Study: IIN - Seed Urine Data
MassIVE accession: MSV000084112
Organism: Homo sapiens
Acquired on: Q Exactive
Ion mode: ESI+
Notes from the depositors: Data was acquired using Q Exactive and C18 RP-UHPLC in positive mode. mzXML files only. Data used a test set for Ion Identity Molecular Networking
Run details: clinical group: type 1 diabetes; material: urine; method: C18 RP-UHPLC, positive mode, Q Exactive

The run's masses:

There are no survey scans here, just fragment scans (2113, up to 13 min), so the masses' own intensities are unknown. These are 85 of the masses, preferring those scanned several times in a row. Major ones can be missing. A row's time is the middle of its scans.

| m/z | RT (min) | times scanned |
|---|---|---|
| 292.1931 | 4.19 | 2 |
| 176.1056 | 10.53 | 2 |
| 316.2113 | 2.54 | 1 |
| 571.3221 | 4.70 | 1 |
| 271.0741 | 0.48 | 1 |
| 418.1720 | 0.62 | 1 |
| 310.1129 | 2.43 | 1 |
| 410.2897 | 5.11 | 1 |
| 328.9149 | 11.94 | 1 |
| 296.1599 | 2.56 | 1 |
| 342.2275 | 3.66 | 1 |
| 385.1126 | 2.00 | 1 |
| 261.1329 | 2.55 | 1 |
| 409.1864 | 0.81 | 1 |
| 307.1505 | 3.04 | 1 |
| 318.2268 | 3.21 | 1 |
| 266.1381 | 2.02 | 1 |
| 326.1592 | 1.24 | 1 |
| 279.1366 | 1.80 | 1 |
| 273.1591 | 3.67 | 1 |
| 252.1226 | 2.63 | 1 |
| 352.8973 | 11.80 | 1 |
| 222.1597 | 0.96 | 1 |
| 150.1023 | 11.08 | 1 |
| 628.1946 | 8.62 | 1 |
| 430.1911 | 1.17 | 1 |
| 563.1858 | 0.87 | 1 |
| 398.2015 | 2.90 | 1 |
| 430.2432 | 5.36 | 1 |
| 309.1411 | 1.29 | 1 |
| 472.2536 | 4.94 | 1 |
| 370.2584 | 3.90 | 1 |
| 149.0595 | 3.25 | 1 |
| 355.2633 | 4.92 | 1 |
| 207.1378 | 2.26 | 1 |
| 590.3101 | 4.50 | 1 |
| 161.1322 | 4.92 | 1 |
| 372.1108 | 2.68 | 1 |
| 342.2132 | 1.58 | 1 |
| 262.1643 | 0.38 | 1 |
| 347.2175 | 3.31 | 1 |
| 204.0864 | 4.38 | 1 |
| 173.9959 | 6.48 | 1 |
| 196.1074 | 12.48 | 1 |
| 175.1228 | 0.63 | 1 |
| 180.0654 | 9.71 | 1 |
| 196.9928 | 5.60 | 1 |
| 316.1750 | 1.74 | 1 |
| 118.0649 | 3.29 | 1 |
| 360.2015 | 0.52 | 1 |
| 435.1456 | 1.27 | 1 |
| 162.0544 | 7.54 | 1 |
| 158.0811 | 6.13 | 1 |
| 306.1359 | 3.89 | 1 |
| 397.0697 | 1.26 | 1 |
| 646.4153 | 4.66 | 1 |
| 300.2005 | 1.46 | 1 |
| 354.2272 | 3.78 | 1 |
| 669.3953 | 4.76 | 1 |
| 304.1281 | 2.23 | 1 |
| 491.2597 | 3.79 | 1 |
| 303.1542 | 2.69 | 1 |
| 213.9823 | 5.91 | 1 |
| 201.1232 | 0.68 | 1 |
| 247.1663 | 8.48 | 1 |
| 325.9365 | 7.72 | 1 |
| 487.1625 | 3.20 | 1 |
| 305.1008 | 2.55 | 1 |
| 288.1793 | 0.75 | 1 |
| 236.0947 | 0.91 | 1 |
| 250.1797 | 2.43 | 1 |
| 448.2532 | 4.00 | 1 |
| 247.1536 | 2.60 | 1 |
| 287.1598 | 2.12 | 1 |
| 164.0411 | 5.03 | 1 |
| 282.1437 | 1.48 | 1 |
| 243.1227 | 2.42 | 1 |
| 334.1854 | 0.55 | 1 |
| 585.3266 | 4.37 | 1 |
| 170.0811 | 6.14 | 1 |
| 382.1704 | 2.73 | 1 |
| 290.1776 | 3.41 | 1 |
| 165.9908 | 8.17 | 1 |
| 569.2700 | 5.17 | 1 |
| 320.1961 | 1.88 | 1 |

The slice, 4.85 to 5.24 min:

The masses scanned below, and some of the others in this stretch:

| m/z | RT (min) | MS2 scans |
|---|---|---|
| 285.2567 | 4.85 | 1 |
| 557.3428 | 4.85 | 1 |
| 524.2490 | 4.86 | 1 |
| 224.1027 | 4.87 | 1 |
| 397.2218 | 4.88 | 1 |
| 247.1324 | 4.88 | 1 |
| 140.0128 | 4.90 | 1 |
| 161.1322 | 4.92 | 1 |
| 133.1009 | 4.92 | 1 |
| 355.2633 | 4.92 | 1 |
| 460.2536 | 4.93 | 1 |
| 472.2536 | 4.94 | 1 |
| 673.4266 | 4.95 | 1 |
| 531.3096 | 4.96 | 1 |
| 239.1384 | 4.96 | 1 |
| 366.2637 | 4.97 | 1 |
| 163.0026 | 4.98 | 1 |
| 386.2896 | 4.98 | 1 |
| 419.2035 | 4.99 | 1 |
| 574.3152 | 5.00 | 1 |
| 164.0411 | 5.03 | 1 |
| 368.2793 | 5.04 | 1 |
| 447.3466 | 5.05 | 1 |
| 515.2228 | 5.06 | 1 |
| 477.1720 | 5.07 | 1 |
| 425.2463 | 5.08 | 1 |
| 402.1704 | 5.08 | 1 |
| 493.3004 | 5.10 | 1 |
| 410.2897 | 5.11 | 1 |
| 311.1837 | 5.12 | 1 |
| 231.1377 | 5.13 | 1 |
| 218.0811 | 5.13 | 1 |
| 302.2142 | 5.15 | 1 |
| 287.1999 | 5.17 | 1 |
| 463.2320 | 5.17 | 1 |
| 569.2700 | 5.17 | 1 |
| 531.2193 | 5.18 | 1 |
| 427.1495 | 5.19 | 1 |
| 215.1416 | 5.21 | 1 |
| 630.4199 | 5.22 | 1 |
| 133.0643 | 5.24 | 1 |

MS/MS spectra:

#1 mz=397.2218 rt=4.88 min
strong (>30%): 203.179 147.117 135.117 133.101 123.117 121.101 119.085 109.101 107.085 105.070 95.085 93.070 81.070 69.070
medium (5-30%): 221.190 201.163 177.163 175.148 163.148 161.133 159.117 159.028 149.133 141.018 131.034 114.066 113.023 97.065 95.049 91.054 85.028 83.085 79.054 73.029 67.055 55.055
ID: The ion is C21H33O7+.
Annotated peaks:
55.055 = C4H7+
67.055 = C5H7+
69.070 = C5H9+
73.029 = C3H5O2+
79.054 = C6H7+
81.070 = C6H9+
83.085 = C6H11+
85.028 = C4H5O2+
91.054 = C7H7+
93.070 = C7H9+
95.049 = C6H7O+
95.085 = C7H11+
97.065 = C6H9O+
105.070 = C8H9+
107.085 = C8H11+
109.101 = C8H13+
113.023 = C5H5O3+
119.085 = C9H11+
121.101 = C9H13+
123.117 = C9H15+
131.034 = C5H7O4+
133.101 = C10H13+
135.117 = C10H15+
141.018 = C6H5O4+
147.117 = C11H15+
149.133 = C11H17+
159.028 = C6H7O5+
159.117 = C12H15+
161.133 = C12H17+
163.148 = C12H19+
175.148 = C13H19+
177.163 = C13H21+
201.163 = C15H21+ (loss of C6H12O7)
203.179 = C15H23+ (loss of C6H10O7)
221.190 = C15H25O+ (loss of C6H8O6)

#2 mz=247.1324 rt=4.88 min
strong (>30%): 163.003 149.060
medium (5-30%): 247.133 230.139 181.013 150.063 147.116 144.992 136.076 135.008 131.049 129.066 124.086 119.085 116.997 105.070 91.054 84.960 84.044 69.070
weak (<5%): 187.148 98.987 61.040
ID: Likely formula C15H18O3 ([M+H]+, ion C15H19O3+).
Ranked candidates for C15H18O3 [M+H]+:
4-[(2R)-6-methyl-4-oxohept-5-en-2-yl]benzoic acid, CC(C)=CC(=O)CC(C)c1ccc(C(=O)O)cc1 0.24
not listed 0.76
Annotated peaks:
69.070 = C5H9+ (loss of C10H10O3)
91.054 = C7H7+ (loss of C8H12O3)
105.070 = C8H9+ (loss of C7H10O3)
119.085 = C9H11+ (loss of C6H8O3)
131.049 = C9H7O+ (loss of C6H12O2)
147.116 = C11H15+ (loss of C4H4O3)
149.060 = C9H9O2+ (loss of C6H10O)
247.133 = C15H19O3+ precursor

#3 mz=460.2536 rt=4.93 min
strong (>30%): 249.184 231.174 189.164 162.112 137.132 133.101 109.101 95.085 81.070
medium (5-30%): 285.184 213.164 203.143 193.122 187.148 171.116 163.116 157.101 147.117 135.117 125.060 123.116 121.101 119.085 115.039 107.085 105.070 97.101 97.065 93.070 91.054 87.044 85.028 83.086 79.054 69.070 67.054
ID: The ion is C22H38NO9+.
Annotated peaks:
67.054 = C5H7+
69.070 = C5H9+
79.054 = C6H7+
81.070 = C6H9+
83.086 = C6H11+
85.028 = C4H5O2+
87.044 = C4H7O2+
91.054 = C7H7+
93.070 = C7H9+
95.085 = C7H11+
97.065 = C6H9O+
97.101 = C7H13+
105.070 = C8H9+
107.085 = C8H11+
109.101 = C8H13+
115.039 = C5H7O3+
119.085 = C9H11+
121.101 = C9H13+
123.116 = C9H15+
125.060 = C7H9O2+
133.101 = C10H13+
135.117 = C10H15+
137.132 = C10H17+
147.117 = C11H15+
157.101 = C12H13+
162.112 = C7H16NO3+
171.116 = C13H15+
187.148 = C14H19+
189.164 = C14H21+
193.122 = C12H17O2+
203.143 = C14H19O+
213.164 = C16H21+
231.174 = C16H23O+
249.184 = C16H25O2+
285.184 = C19H25O2+

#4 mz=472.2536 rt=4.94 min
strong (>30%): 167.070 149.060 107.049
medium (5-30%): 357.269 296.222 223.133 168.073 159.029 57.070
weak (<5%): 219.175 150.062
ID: Likely formula C23H34O9 ([M+NH4]+, ion C23H38NO9+).
Ranked candidates for C23H34O9 [M+NH4]+:
CC(C)(C)c1cc(CCC(=O)OC2OC(C(=O)O)C(O)C(O)C2O)cc(C(C)(C)C)c1O (in silico) 0.19
not listed 0.81
Annotated peaks:
57.070 = C4H9+
107.049 = C7H7O+
149.060 = C9H9O2+
159.029 = C6H7O5+
167.070 = C9H11O3+
219.175 = C15H23O+
223.133 = C13H19O3+
296.222 = C17H30NO3+ (loss of C6H8O6)

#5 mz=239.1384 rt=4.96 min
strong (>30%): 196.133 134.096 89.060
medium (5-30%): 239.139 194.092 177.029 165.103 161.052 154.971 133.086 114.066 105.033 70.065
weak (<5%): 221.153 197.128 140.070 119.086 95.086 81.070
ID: Likely formula C12H18N2O3 ([M+H]+, ion C12H19N2O3+).
Ranked candidates for C12H18N2O3 [M+H]+:
Secobarbital, C=CCC1(C(C)CCC)C(O)=NC(=O)N=C1O 0.17
5-pentyl-5-prop-1-en-2-yl-1,3-diazinane-2,4,6-trione, C=C(C)C1(CCCCC)C(=O)NC(=O)NC1=O 0.04
not listed 0.79
Annotated peaks:
70.065 = C4H8N+ (loss of C8H11NO3)
81.070 = C6H9+ (loss of C6H10N2O3)
95.086 = C7H11+ (loss of C5H8N2O3)
105.033 = C7H5O+ (loss of C5H14N2O2)
119.086 = C9H11+ (loss of C3H8N2O3)
134.096 = C9H12N+ (loss of C3H7NO3)
140.070 = C7H10NO2+ (loss of C5H9NO)
165.103 = C9H13N2O+ (loss of C3H6O2)
196.133 = C11H18NO2+ (loss of HNCO)
197.128 = C10H17N2O2+ (loss of C2H2O)
239.139 = C12H19N2O3+ precursor

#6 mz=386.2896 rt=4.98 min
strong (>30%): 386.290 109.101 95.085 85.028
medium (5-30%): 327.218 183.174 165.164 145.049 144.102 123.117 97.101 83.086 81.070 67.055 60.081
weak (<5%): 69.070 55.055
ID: CAR 14:1;O, C21H39NO5, [M+H]+; acylcarnitine by its class-specific fragments. Only the carbons, unsaturation and extra oxygens of the chain are known.
Annotated peaks:
55.055 = C4H7+
60.081 = C3H10N+
67.055 = C5H7+
69.070 = C5H9+
81.070 = C6H9+
83.086 = C6H11+
85.028 = C4H5O2+
95.085 = C7H11+
97.101 = C7H13+
109.101 = C8H13+
123.117 = C9H15+
144.102 = C7H14NO2+
145.049 = C6H9O4+
165.164 = C12H21+
183.174 = C12H23O+
327.218 = C18H31O5+ (loss of C3H9N)
386.290 = C21H40NO5+ precursor

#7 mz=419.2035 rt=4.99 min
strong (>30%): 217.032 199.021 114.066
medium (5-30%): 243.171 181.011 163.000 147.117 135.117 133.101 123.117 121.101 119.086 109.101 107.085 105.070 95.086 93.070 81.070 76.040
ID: Likely formula C21H32O7 ([M+Na]+, ion C21H32NaO7+).
Annotated peaks:
81.070 = C6H9+
93.070 = C7H9+
95.086 = C7H11+
105.070 = C8H9+
107.085 = C8H11+
109.101 = C8H13+
119.086 = C9H11+
121.101 = C9H13+
123.117 = C9H15+
133.101 = C10H13+
135.117 = C10H15+
147.117 = C11H15+
163.000 = C6H4NaO4+
181.011 = C6H6NaO5+
199.021 = C6H8NaO6+
217.032 = C6H10NaO7+
243.171 = C15H24NaO+ (loss of C6H8O6)

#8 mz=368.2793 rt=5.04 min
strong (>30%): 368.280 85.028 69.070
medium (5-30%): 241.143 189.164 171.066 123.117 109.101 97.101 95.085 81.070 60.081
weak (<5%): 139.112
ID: Elutes with scan 6, and together they fit one molecule, C21H39NO5, as [M+H]+ there and [M+H-H2O]+ here. So this ion is probably C21H38NO4+.
Annotated peaks:
60.081 = C3H10N+
69.070 = C5H9+
81.070 = C6H9+
85.028 = C4H5O2+
95.085 = C7H11+
97.101 = C7H13+
109.101 = C8H13+
123.117 = C9H15+
189.164 = C14H21+ (loss of C7H17NO4)
368.280 = C21H38NO4+ precursor

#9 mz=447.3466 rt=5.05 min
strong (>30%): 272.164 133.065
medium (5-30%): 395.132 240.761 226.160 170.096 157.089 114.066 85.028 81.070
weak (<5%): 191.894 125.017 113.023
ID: Low-mass fragments fit 170.096 C12H12N+, 114.066 C4H8N3O+, 85.028 C4H5O2+, 81.070 C6H9+. Formula: undetermined. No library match.

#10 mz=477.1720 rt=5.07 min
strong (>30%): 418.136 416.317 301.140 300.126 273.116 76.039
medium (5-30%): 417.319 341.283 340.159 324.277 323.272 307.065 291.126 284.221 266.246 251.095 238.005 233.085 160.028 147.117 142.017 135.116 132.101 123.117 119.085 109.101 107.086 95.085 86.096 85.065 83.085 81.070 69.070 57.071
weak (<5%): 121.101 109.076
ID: Precursor loses C6H8O6 to 301.140. Low-mass fragments fit 147.117 C11H15+, 135.116 C10H15+, 123.117 C9H15+, 119.085 C9H11+, 109.101 C8H13+, 107.086 C8H11+, 95.085 C7H11+, 86.096 C5H12N+, 85.065 C5H9O+, 83.085 C6H11+, 81.070 C6H9+, 76.039 C2H6NO2+, 69.070 C5H9+. Formula: undetermined. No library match.

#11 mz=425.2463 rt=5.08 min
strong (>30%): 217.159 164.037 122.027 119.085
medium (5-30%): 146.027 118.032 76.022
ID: Tentative composition C22H37N2O4S+. Another ion of the same compound would help confirm this.
Annotated peaks:
76.022 = C2H6NS+
118.032 = C4H8NOS+
119.085 = C9H11+
122.027 = C3H8NO2S+
146.027 = C5H8NO2S+
164.037 = C5H10NO3S+
217.159 = C15H21O+

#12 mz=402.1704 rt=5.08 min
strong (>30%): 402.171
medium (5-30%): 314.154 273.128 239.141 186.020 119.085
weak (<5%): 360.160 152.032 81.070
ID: Likely formula C20H29NO4S ([M+Na]+, ion C20H29NNaO4S+). Class: Carboxylic acids and derivatives.
Annotated peaks:
81.070 = C6H9+
119.085 = C9H11+
152.032 = C5H7NNaO3+
186.020 = C5H9NNaO3S+
239.141 = C15H20NaO+ (loss of C5H9NO3S)
273.128 = C15H22NaOS+ (loss of C5H7NO3)
314.154 = C17H25NNaOS+ (loss of C3H4O3)
360.160 = C18H27NNaO3S+ (loss of C2H2O)
402.171 = C20H29NNaO4S+ precursor

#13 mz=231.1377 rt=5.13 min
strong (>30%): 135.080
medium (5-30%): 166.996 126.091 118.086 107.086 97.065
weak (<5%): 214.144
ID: The ion is C15H19O2+.
Annotated peaks:
97.065 = C6H9O+ (loss of C9H10O)
107.086 = C8H11+ (loss of C7H8O2)
135.080 = C9H11O+ (loss of C6H8O)

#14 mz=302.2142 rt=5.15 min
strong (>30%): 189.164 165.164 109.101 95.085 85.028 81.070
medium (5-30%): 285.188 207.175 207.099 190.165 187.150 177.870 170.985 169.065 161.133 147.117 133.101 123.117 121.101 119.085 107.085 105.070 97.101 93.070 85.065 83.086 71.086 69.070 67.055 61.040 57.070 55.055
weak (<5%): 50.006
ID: Tentative composition C16H32NO2S+.
Annotated peaks:
55.055 = C4H7+
57.070 = C4H9+
67.055 = C5H7+
69.070 = C5H9+
71.086 = C5H11+
81.070 = C6H9+
83.086 = C6H11+
85.028 = C4H5O2+
85.065 = C5H9O+
93.070 = C7H9+
95.085 = C7H11+
97.101 = C7H13+
105.070 = C8H9+
107.085 = C8H11+
109.101 = C8H13+ (loss of C8H19NO2S)
119.085 = C9H11+
121.101 = C9H13+
123.117 = C9H15+ (loss of C7H17NO2S)
133.101 = C10H13+
147.117 = C11H15+
161.133 = C12H17+
165.164 = C12H21+ (loss of C4H11NO2S)
189.164 = C14H21+
207.175 = C14H23O+
285.188 = C16H29O2S+ (loss of NH3)

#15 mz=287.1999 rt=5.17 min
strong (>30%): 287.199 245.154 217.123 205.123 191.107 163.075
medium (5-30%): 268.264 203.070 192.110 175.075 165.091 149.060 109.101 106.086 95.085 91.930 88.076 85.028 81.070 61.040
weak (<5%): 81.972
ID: The ion is C19H27O2+.
Annotated peaks:
81.070 = C6H9+
85.028 = C4H5O2+
95.085 = C7H11+ (loss of C12H16O2)
109.101 = C8H13+ (loss of C11H14O2)
149.060 = C9H9O2+ (loss of C10H18)
163.075 = C10H11O2+ (loss of C9H16)
165.091 = C10H13O2+ (loss of C9H14)
175.075 = C11H11O2+ (loss of C8H16)
191.107 = C12H15O2+ (loss of C7H12)
205.123 = C13H17O2+ (loss of C6H10)
217.123 = C14H17O2+ (loss of C5H10)
245.154 = C16H21O2+ (loss of C3H6)
287.199 = C19H27O2+ precursor

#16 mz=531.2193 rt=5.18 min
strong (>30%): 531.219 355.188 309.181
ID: Likely formula C26H36O10 ([M+Na]+, ion C26H36NaO10+).
Annotated peaks:
355.188 = C20H28NaO4+ (loss of C6H8O6)
531.219 = C26H36NaO10+ precursor

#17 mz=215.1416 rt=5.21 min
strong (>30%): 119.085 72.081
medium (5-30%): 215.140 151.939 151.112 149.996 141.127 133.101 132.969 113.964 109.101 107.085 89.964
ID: Low-mass fragments fit 151.112 C10H15O+, 133.101 C10H13+, 119.085 C9H11+, 109.101 C8H13+, 107.085 C8H11+. Formula: undetermined. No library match.

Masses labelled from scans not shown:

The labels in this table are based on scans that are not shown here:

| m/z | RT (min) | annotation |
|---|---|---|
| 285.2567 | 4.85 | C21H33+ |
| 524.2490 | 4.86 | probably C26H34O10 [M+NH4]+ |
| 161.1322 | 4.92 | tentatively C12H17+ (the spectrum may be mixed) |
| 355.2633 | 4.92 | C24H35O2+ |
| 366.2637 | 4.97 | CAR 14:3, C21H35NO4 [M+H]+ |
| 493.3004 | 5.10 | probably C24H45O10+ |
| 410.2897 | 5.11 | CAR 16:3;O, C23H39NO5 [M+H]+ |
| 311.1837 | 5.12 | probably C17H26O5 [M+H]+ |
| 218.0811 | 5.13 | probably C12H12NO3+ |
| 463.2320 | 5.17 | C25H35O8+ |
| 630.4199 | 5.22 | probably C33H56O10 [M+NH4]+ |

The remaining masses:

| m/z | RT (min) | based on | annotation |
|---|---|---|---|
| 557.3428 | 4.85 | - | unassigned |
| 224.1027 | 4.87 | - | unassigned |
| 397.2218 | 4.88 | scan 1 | C21H33O7+ |
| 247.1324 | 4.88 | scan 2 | probably C15H18O3 [M+H]+ |
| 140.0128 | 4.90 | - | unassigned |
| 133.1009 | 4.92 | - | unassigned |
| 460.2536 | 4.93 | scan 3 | C22H38NO9+ |
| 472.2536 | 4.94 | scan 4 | probably C23H34O9 [M+NH4]+ |
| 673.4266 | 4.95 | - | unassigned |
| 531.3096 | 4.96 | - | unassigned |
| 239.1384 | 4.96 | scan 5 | probably C12H18N2O3 [M+H]+ |
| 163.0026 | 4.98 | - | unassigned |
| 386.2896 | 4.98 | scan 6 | CAR 14:1;O, C21H39NO5 [M+H]+ |
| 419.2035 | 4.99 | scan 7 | probably C21H32O7 [M+Na]+ |
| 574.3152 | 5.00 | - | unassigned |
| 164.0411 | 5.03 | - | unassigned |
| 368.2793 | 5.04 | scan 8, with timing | probably [M+H-H2O]+ of the molecule that gives 386.2896 (CAR 14:1;O) |
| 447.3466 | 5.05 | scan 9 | unassigned |
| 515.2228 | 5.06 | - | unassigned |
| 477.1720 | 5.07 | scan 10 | unassigned |
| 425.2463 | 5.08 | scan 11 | tentatively C22H37N2O4S+ |
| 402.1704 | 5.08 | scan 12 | probably C20H29NO4S [M+Na]+ |
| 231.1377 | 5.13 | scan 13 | C15H19O2+ |
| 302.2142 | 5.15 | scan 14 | tentatively C16H32NO2S+ |
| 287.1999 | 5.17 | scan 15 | C19H27O2+ |
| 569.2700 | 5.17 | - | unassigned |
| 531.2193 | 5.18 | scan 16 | probably C26H36O10 [M+Na]+ |
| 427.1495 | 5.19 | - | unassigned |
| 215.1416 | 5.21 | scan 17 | unassigned |
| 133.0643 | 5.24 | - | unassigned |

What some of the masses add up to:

- At 4.98 min, 2 masses probably come from one molecule, CAR 14:1;O (C21H39NO5): 386.2896 [M+H]+ and 368.2793 [M+H-H2O]+.